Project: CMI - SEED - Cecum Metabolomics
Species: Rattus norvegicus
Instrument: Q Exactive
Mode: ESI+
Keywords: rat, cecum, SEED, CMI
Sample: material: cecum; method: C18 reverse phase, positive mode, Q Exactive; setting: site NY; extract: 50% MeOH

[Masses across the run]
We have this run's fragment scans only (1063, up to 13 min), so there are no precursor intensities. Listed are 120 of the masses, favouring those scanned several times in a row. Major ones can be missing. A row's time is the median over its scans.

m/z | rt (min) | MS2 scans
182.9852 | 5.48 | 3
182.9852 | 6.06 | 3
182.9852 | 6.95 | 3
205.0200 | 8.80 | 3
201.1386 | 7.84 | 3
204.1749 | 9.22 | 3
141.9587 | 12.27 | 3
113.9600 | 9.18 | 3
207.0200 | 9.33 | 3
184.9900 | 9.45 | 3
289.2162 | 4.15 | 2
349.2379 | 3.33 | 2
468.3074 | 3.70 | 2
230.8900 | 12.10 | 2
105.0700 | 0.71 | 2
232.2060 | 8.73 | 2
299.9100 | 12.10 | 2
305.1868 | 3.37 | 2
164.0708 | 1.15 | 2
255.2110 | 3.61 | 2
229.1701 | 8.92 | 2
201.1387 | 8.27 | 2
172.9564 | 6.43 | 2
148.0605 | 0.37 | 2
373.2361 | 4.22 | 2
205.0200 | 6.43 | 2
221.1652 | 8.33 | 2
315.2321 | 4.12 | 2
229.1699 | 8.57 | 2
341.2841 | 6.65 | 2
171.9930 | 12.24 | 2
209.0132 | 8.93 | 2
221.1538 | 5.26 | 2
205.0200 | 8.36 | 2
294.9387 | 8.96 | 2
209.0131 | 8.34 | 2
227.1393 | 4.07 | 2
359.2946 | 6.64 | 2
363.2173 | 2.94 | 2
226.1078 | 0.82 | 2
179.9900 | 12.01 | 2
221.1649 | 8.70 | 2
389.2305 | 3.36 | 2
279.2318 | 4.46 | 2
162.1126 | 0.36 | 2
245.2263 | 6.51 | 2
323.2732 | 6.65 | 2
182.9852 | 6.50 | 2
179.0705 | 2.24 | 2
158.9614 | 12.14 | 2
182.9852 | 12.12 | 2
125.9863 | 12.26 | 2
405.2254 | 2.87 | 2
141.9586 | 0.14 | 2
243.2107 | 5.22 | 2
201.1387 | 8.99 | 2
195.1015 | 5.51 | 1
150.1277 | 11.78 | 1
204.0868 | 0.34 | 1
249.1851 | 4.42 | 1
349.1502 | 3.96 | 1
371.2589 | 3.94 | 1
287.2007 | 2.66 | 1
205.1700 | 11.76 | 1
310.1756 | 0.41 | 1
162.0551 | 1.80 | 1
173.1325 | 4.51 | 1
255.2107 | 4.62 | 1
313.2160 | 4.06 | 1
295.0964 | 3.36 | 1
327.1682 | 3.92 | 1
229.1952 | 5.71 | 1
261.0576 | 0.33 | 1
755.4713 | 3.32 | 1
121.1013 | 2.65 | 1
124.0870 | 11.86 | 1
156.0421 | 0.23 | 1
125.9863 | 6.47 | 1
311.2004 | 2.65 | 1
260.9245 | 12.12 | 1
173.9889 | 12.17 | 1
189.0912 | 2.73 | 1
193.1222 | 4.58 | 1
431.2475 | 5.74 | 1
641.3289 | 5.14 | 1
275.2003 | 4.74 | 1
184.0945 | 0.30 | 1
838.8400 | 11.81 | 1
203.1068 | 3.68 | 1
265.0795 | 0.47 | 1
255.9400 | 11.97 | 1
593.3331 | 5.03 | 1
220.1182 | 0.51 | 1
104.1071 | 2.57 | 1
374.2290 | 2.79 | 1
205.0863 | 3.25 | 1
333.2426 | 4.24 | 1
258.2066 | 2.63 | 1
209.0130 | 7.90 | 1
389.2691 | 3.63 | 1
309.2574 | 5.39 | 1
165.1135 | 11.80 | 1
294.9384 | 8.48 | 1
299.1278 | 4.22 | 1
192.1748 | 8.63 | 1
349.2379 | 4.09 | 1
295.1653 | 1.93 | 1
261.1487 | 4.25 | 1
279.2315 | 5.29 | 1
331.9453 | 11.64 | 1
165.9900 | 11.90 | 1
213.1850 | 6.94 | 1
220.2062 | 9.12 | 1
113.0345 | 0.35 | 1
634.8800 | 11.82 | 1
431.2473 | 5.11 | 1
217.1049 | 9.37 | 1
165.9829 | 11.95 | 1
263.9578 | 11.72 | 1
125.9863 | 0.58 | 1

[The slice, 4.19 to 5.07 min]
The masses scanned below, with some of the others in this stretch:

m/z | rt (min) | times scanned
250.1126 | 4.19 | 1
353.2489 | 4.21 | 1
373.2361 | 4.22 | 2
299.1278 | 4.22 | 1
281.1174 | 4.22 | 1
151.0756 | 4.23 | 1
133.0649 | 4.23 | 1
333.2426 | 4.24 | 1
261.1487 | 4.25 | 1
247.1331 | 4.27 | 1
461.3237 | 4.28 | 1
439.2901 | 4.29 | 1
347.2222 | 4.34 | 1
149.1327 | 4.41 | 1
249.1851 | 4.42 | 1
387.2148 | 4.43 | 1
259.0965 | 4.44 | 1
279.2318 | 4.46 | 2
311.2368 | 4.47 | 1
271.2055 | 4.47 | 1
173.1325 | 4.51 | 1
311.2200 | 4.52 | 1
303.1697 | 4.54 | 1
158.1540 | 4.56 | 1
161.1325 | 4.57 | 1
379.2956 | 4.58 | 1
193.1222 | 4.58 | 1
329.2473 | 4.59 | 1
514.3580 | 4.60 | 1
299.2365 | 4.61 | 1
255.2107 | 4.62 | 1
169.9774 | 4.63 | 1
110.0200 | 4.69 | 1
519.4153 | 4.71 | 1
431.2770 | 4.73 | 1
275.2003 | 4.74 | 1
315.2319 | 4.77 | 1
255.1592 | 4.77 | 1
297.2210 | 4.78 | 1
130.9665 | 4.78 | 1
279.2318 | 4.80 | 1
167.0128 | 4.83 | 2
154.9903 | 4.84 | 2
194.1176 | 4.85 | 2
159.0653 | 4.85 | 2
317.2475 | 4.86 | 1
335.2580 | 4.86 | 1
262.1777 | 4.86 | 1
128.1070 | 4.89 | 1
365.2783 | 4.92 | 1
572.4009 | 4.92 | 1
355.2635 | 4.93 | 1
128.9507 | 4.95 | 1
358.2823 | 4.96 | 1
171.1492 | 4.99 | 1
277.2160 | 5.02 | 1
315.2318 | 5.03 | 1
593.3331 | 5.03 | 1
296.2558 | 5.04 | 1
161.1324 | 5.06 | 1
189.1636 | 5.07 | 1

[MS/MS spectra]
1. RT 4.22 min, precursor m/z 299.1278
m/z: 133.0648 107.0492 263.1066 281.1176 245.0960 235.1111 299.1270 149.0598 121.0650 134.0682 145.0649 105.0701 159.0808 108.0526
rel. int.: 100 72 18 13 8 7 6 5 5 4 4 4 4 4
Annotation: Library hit: Enterolactone; C18H18O4; [M+H]+; Oc1cccc(CC2COC(=O)C2Cc2cccc(O)c2)c1. (Lignans, neolignans and related compounds > Furanoid lignans).
Assigned peaks:
- 299.1270 C18H19O4+ precursor
- 281.1176 C18H17O3+ (loss of H2O)
- 263.1066 C18H15O2+ (loss of 2 H2O)
- 245.0960 C18H13O+ (loss of 3 H2O)
- 235.1111 C17H15O+ (loss of CH2O2 + H2O)
- 159.0808 C11H11O+
- 149.0598 C9H9O2+
- 145.0649 C10H9O+
- 133.0648 C9H9O+
- 121.0650 C8H9O+
- 107.0492 C7H7O+ from *Cc1cccc(O)c1
- 105.0701 C8H9+

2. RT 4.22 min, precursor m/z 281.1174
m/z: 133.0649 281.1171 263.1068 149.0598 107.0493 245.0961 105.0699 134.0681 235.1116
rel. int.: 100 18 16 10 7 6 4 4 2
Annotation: Appears at about the same time as scan 1, and together they fit one molecule, C18H18O4, as [M+H]+ there and [M+H-H2O]+ here. The ion is then C18H17O3+.
Assigned peaks:
- 281.1171 C18H17O3+ precursor
- 263.1068 C18H15O2+ (loss of H2O)
- 245.0961 C18H13O+ (loss of 2 H2O)
- 149.0598 C9H9O2+
- 133.0649 C9H9O+
- 107.0493 C7H7O+
- 105.0699 C8H9+

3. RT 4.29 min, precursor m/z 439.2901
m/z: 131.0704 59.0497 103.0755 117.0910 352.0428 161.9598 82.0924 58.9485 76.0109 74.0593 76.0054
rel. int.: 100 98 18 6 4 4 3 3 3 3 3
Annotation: Likely formula C21H42O9 ([M+H]+, ion C21H43O9+). (p = 0.98). Likely class: Organooxygen compounds.
Candidates for C21H42O9 [M+H]+, with the chance of each:
- CC(O)COC(C)COC(C)COC(C)COC(C)COC(C)COC(C)C(=O)O (in silico): 0.17
- CC(O)COC(C)COC(C)COC(C)COC(C)COC(C)COCCC(=O)O: 0.08
- none of these: 0.75
Assigned peaks:
- 131.0704 C6H11O3+
- 117.0910 C6H13O2+
- 103.0755 C5H11O2+
- 59.0497 C3H7O+

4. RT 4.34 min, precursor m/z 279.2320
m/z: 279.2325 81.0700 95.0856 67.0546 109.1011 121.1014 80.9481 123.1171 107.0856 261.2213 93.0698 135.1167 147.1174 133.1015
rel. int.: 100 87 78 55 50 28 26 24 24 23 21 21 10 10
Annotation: Ion formula C18H31O2+; adduct and structure open. (p = 1.00). Likely class: Fatty Acyls.
Assigned peaks:
- 279.2325 C18H31O2+ precursor
- 261.2213 C18H29O+ (loss of H2O)
- 147.1174 C11H15+
- 135.1167 C10H15+
- 133.1015 C10H13+
- 123.1171 C9H15+
- 121.1014 C9H13+
- 109.1011 C8H13+
- 107.0856 C8H11+
- 95.0856 C7H11+
- 93.0698 C7H9+
- 81.0700 C6H9+
- 67.0546 C5H7+

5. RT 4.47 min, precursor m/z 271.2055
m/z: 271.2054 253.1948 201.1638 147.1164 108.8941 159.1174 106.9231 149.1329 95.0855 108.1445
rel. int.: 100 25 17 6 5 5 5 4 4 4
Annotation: Ion formula C19H27O+; adduct and structure open. (p = 1.00). Likely class: Steroids and steroid derivatives.
Assigned peaks:
- 271.2054 C19H27O+ precursor
- 253.1948 C19H25+ (loss of H2O)
- 201.1638 C15H21+ (loss of C4H6O)
- 159.1174 C12H15+
- 149.1329 C11H17+
- 147.1164 C11H15+
- 95.0855 C7H11+

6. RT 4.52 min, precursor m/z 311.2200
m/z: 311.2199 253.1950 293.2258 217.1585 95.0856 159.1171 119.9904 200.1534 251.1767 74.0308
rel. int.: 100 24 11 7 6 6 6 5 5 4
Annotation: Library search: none. No formula scored well. Low-mass fragments fit 95.0856 C7H11+.

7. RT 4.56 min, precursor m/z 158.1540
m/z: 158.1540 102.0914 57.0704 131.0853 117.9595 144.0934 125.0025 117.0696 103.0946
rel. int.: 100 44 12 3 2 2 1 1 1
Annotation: Likely formula C9H19NO ([M+H]+, ion C9H20NO+). A better scan would help confirm this. (p = 0.93).
Assigned peaks:
- 158.1540 C9H20NO+ precursor
- 102.0914 C5H12NO+ (loss of C4H8)
- 57.0704 C4H9+

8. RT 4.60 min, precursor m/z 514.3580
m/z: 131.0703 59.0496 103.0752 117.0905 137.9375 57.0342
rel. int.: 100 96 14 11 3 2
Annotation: Likely formula C24H48O10 ([M+NH4]+, ion C24H52NO10+). (p = 0.98).
Candidates for C24H48O10 [M+NH4]+, with the chance of each:
- CC(O)COC(C)COC(C)COC(C)COC(C)COC(C)COC(C)COC(C)C(=O)O (in silico): 0.16
- CC(O)COC(C)COC(C)COC(C)C(=O)OC(C)COC(C)COC(C)COC(C)CO: 0.08
- CC(O)COC(C)COC(C)COC(C)COC(C)COC(C)COC(C)COCCC(=O)O: 0.04
- none of these: 0.72
Assigned peaks:
- 131.0703 C6H11O3+
- 117.0905 C6H13O2+
- 103.0752 C5H11O2+
- 59.0496 C3H7O+

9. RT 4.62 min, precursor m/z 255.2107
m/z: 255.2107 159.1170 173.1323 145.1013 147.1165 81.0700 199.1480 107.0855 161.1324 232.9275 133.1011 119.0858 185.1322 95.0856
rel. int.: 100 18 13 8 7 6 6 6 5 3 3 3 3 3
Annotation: Ion formula C19H27+; adduct and structure open. (p = 1.00). Likely class: Steroids and steroid derivatives.
Assigned peaks:
- 255.2107 C19H27+ precursor
- 199.1480 C15H19+ (loss of C4H8)
- 185.1322 C14H17+ (loss of C5H10)
- 173.1323 C13H17+ (loss of C6H10)
- 161.1324 C12H17+ (loss of C7H10)
- 159.1170 C12H15+ (loss of C7H12)
- 147.1165 C11H15+
- 145.1013 C11H13+
- 133.1011 C10H13+
- 119.0858 C9H11+
- 107.0855 C8H11+
- 95.0856 C7H11+
- 81.0700 C6H9+

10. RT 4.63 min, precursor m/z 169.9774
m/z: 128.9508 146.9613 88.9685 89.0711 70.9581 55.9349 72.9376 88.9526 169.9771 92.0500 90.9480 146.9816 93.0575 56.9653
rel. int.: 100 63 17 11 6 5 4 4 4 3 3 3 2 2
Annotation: Likely inorganic or metal-containing ion. (p = 0.80)

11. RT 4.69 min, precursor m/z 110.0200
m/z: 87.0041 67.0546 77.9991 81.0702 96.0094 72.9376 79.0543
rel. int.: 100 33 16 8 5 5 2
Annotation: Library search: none. No formula scored well.

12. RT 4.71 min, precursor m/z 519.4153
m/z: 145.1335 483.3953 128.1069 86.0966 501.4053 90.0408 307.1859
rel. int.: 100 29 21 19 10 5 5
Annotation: Likely formula C31H54N2O4 ([M+H]+, ion C31H55N2O4+). (p = 0.93). Likely class: Steroids and steroid derivatives.
Candidates for C31H54N2O4 [M+H]+, with the chance of each:
- CC(=O)NCCCCCNC(=O)CCC(C)C1CCC2C3CCC4CC(O)CCC4(C)C3CC(O)C12C (in silico): 0.20
- CC(=O)NCCCCCNC(=O)CCC(C)C1CCC2C3CC(O)C4CC(O)CCC4(C)C3CCC12C (in silico): 0.04
- none of these: 0.76
Assigned peaks:
- 501.4053 C31H53N2O3+ (loss of H2O)
- 483.3953 C31H51N2O2+ (loss of 2 H2O)
- 145.1335 C7H17N2O+
- 128.1069 C7H14NO+
- 86.0966 C5H12N+

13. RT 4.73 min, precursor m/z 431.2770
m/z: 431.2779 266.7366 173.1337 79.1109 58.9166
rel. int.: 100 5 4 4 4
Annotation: Ion formula C24H40NaO5+; adduct and structure open. A better scan would help confirm this.

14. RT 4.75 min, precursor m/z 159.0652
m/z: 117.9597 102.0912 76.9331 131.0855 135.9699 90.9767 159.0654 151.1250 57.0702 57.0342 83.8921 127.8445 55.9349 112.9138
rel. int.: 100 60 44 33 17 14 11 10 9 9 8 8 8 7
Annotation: Likely inorganic or metal-containing ion. A better scan would help confirm this. (p = 0.78)

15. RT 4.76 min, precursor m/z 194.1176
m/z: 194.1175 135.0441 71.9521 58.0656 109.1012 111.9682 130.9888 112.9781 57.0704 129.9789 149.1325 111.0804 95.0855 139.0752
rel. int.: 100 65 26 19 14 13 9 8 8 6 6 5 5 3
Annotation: Likely formula C11H16NO2 ([M]+, ion C11H16NO2+). (p = 0.80).
Candidates for C11H16NO2 [M]+, with the chance of each:
- (4-carboxyphenyl)methyl-trimethylazanium, C[N+](C)(C)Cc1ccc(C(=O)O)cc1: 0.46
- none of these: 0.54
Assigned peaks:
- 194.1175 C11H16NO2+ precursor
- 139.0752 C8H11O2+ (loss of C3H5N)
- 135.0441 C8H7O2+ (loss of C3H9N)
- 111.0804 C7H11O+ (loss of C4H5NO)
- 109.1012 C8H13+ (loss of C3H3NO2)
- 95.0855 C7H11+ (loss of C4H5NO2)
- 58.0656 C3H8N+
- 57.0704 C4H9+

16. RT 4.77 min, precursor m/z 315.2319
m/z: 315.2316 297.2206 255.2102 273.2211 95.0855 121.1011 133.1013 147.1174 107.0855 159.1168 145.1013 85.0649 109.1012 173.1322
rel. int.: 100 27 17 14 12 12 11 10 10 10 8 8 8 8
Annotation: Ion formula C21H31O2+; adduct and structure open. (p = 1.00). Likely class: Steroids and steroid derivatives.
Candidates, with the chance of each:
- 5beta-pregn-11-ene-3,20-dione, CC(=O)C1CCC2C3CCC4CC(=O)CCC4(C)C3C=CC12C as [M+H]+: 0.37
- 5beta-dihydrodeoxycorticosterone, CC12CCC(=O)CC1CCC1C2CCC2(C)C(C(=O)CO)CCC12 as [M+H-H2O]+: 0.04
- none of these: 0.59
Assigned peaks:
- 315.2316 C21H31O2+ precursor
- 297.2206 C21H29O+ (loss of H2O)
- 273.2211 C19H29O+ (loss of C2H2O)
- 255.2102 C19H27+ (loss of C2H4O2)
- 173.1322 C13H17+
- 159.1168 C12H15+
- 147.1174 C11H15+
- 145.1013 C11H13+
- 133.1013 C10H13+
- 121.1011 C9H13+
- 109.1012 C8H13+
- 107.0855 C8H11+
- 95.0855 C7H11+
- 85.0649 C5H9O+

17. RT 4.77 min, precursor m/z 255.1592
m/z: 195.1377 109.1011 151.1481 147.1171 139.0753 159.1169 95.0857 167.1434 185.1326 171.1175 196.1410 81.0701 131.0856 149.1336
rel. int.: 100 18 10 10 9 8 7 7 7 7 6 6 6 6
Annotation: Likely formula C14H22O4 ([M+H]+, ion C14H23O4+). A better scan would help confirm this. (p = 0.85).
Assigned peaks:
- 195.1377 C12H19O2+ (loss of C2H4O2)
- 171.1175 C13H15+
- 167.1434 C11H19O+ (loss of C3H4O3)
- 159.1169 C12H15+
- 151.1481 C11H19+
- 147.1171 C11H15+
- 139.0753 C8H11O2+
- 131.0856 C10H11+
- 109.1011 C8H13+
- 95.0857 C7H11+
- 81.0701 C6H9+

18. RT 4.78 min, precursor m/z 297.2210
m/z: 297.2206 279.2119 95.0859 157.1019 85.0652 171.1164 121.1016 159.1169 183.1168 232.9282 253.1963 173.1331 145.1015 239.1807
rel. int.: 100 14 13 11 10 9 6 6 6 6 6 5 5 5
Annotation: Ion formula C21H29O+; adduct and structure open. (p = 1.00). Likely class: Steroids and steroid derivatives.
Candidates, with the chance of each:
- CC(=O)C1CCC2C3=CC=C4C=CCCC4(C)C3CCC12C as [M+H]+: 0.25
- 7-Dehydropregnenolone, CC(=O)C1CCC2C3=CC=C4CC(O)CCC4(C)C3CCC12C as [M+H-H2O]+: 0.24
- CC(=O)C1CCC2C3=CC=C4CCCCC4(C)C3C(O)CC12C as [M+H-H2O]+: 0.08
- CC(=O)C1CCC2C3=CC=C4CCCC(O)C4(C)C3CCC12C as [M+H-H2O]+: 0.07
- none of these: 0.36
Assigned peaks:
- 297.2206 C21H29O+ precursor
- 183.1168 C14H15+
- 173.1331 C13H17+
- 171.1164 C13H15+
- 159.1169 C12H15+
- 157.1019 C12H13+
- 145.1015 C11H13+
- 121.1016 C9H13+
- 95.0859 C7H11+
- 85.0652 C5H9O+

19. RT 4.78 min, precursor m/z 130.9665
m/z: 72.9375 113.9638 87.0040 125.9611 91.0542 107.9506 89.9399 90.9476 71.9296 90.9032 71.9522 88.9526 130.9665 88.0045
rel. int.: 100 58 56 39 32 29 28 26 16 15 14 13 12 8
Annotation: Likely inorganic or metal-containing ion. (p = 0.80)

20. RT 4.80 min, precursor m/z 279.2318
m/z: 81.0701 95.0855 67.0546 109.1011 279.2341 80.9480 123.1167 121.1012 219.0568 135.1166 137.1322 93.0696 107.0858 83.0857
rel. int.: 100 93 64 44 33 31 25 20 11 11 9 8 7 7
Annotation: Ion formula C18H31O2+; adduct and structure open. (p = 1.00). Likely class: Fatty Acyls.
Assigned peaks:
- 279.2341 C18H31O2+ precursor
- 137.1322 C10H17+
- 135.1166 C10H15+
- 123.1167 C9H15+
- 121.1012 C9H13+
- 109.1011 C8H13+
- 107.0858 C8H11+
- 95.0855 C7H11+
- 93.0696 C7H9+
- 83.0857 C6H11+
- 81.0701 C6H9+
- 67.0546 C5H7+

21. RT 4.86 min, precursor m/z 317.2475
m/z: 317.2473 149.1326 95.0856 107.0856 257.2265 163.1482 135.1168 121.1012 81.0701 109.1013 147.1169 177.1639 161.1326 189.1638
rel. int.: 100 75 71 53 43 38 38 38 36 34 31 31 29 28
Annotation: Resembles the [M+H-H2O]+ spectrum of Lithocholic acid (CC(CCC(=O)O)C1CCC2C3CCC4CC(O)CCC4(C)C3CCC12C, m/z 359.2945); the precursor differs by -C3H6. 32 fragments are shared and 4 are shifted. Ion formula C21H33O2+. The scaffold is a hypothesis.
Assigned peaks:
- 317.2473 C21H33O2+ precursor
- 189.1638 C14H21+
- 177.1639 C13H21+
- 163.1482 C12H19+
- 161.1326 C12H17+
- 149.1326 C11H17+
- 147.1169 C11H15+
- 135.1168 C10H15+
- 121.1012 C9H13+
- 109.1013 C8H13+
- 107.0856 C8H11+
- 95.0856 C7H11+
- 81.0701 C6H9+

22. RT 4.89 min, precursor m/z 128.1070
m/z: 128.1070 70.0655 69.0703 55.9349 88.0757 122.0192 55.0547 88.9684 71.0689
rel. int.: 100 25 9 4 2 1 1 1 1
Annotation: Ion formula C7H14NO+; adduct and structure open. (p = 0.99).
Assigned peaks:
- 128.1070 C7H14NO+ precursor
- 88.0757 C4H10NO+ (loss of C3H4)
- 70.0655 C4H8N+ (loss of C3H6O)
- 69.0703 C5H9+ (loss of C2H5NO)
- 55.0547 C4H7+ (loss of C3H7NO)

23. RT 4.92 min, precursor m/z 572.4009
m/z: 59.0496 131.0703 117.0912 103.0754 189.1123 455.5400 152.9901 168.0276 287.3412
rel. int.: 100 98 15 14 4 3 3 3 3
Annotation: Likely formula C27H54O11 ([M+NH4]+, ion C27H58NO11+). (p = 0.99).
Candidates for C27H54O11 [M+NH4]+, with the chance of each:
- CC(O)COC(C)COC(C)COC(C)COC(C)COC(C)COC(C)COC(C)COC(C)C(=O)O (in silico): 0.10
- CC(O)COC(C)COC(C)COC(C)C(=O)OC(C)COC(C)COC(C)COC(C)COC(C)CO: 0.08
- CC(O)COC(C)COC(C)COC(C)COC(C)COC(C)COC(C)COC(C)COCCC(=O)O: 0.07
- none of these: 0.75
Assigned peaks:
- 131.0703 C6H11O3+
- 117.0912 C6H13O2+
- 103.0754 C5H11O2+
- 59.0496 C3H7O+

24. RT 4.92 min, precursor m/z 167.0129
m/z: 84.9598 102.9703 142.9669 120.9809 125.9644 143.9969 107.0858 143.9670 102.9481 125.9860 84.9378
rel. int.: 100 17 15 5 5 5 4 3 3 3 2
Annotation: Likely inorganic or metal-containing ion. (p = 0.80)

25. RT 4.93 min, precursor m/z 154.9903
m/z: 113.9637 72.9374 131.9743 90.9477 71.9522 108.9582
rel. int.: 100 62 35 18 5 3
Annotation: Likely inorganic or metal-containing ion. (p = 0.80)

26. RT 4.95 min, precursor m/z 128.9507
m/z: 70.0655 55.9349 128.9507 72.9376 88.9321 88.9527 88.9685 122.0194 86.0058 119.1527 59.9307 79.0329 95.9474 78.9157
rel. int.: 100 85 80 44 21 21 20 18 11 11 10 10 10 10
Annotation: Probably not a sample metabolite as such: iron adduct ion, FeC2H3NO2+. A better scan would help confirm this. (p = 0.95)

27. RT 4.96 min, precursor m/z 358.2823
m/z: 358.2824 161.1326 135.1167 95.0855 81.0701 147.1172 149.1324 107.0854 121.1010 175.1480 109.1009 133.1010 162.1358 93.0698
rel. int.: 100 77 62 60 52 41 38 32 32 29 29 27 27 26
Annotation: [M+H-2H2O]+ of C24H40O4; a weak lead is ChenoDeoxyCholic acid, CC(CCC(=O)O)C1CCC2C3C(O)CC4CC(O)CCC4(C)C3CCC12C or something close to it. (p = 0.62) Likely class: Steroids and steroid derivatives. The selected precursor is its M+1 isotope peak.

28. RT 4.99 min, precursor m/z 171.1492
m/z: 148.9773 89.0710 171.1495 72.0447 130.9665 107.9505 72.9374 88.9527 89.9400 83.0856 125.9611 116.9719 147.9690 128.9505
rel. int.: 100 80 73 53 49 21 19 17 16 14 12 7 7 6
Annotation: Best ion formula, uncertain: C9H19N2O+.

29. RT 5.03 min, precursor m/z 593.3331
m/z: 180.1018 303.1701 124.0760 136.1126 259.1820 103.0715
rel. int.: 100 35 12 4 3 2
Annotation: Tentatively Urobilinogen, CCC1=C(C)C(Cc2[nH]c(Cc3[nH]c(CC4NC(=O)C(C)=C4CC)c(C)c3CCC(=O)O)c(CCC(=O)O)c2C)NC1=O (C33H44N4O6, [M+H]+). (p = 0.69). Likely class: Tetrapyrroles and derivatives.
Candidates for C33H44N4O6 [M+H]+, with the chance of each:
- Urobilinogen, CCC1=C(C)C(Cc2[nH]c(Cc3[nH]c(CC4NC(=O)C(C)=C4CC)c(C)c3CCC(=O)O)c(CCC(=O)O)c2C)NC1=O: 0.69
- CCC1=C(C)C(Cc2[nH]c(Cc3[nH]c(CC4NC(=O)C(CC)=C4C)c(C)c3CCC(=O)O)c(CCC(=O)O)c2C)NC1=O: 0.06
- none of these: 0.25
Assigned peaks:
- 303.1701 C17H23N2O3+
- 180.1018 C10H14NO2+
- 136.1126 C9H14N+
- 124.0760 C7H10NO+

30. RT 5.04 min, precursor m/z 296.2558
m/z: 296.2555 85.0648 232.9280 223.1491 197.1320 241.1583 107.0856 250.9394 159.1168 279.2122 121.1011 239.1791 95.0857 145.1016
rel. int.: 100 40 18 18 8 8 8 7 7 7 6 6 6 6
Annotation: Likely inorganic or metal-containing ion. A better scan would help confirm this. (p = 0.78)

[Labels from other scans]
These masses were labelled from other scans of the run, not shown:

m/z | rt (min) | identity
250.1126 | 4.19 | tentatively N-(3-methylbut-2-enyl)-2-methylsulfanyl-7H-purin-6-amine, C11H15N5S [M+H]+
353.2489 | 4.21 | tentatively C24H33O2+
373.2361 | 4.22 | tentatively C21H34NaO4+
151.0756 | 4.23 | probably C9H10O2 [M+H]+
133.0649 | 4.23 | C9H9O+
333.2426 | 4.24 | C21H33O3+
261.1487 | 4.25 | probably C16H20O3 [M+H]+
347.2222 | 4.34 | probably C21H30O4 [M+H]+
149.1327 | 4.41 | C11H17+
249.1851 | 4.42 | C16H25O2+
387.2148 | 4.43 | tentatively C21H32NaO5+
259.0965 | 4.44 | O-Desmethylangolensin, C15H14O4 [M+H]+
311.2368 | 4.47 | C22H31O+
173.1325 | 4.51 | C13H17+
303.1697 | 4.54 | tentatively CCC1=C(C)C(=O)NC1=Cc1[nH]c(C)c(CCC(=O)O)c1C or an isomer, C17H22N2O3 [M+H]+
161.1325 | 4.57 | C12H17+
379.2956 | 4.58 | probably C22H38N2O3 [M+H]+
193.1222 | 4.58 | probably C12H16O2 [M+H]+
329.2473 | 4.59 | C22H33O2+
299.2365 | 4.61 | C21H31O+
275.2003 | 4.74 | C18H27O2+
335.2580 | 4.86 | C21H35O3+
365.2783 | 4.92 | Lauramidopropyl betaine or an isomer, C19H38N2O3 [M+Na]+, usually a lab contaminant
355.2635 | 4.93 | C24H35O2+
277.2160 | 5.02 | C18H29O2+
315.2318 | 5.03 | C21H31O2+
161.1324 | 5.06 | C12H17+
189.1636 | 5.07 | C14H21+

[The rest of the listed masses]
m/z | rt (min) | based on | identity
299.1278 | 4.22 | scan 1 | putatively Enterolactone, C18H18O4 [M+H]+
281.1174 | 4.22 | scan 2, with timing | probably [M+H-H2O]+ of the molecule that gives 299.1278 (putatively Enterolactone)
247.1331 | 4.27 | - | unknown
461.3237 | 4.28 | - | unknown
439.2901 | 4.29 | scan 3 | probably C21H42O9 [M+H]+
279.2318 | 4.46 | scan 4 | C18H31O2+
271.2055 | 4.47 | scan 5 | C19H27O+
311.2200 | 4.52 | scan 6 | unknown
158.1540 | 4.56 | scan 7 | probably C9H19NO [M+H]+
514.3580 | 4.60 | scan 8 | probably C24H48O10 [M+NH4]+
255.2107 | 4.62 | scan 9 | C19H27+
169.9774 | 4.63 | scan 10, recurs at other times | probably an inorganic or metal-containing ion (perhaps background, or a peak's tail)
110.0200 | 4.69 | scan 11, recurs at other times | unknown (perhaps background, or a peak's tail)
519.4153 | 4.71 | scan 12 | probably C31H54N2O4 [M+H]+
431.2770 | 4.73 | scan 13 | probably C24H40NaO5+
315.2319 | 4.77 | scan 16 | C21H31O2+
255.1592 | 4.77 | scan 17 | probably C14H22O4 [M+H]+
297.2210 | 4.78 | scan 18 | C21H29O+
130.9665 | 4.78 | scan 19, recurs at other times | probably an inorganic or metal-containing ion (perhaps background, or a peak's tail)
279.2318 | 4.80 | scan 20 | C18H31O2+
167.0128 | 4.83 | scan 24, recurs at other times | probably an inorganic or metal-containing ion (perhaps background, or a peak's tail)
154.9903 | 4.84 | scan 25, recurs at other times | probably an inorganic or metal-containing ion (perhaps background, or a peak's tail)
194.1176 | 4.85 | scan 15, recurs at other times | probably C11H16NO2 [M]+ (perhaps background, or a peak's tail)
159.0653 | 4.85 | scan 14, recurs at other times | probably an inorganic or metal-containing ion (perhaps background, or a peak's tail)
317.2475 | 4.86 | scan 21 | C21H33O2+
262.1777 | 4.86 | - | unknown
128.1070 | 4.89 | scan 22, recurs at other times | C7H14NO+ (perhaps background, or a peak's tail)
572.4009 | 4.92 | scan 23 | probably C27H54O11 [M+NH4]+
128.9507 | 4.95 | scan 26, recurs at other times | probably an iron adduct ion (perhaps background, or a peak's tail)
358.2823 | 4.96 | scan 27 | perhaps an isotope peak of C24H37O2+
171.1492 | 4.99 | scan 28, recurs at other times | tentatively C9H19N2O+ (perhaps background, or a peak's tail)
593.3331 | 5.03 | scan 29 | tentatively Urobilinogen, C33H44N4O6 [M+H]+
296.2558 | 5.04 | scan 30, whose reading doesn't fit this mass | unknown

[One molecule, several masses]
- At 4.22 min, 2 masses probably come from one molecule, putatively Enterolactone (C18H18O4): 299.1278 [M+H]+ and 281.1174 [M+H-H2O]+.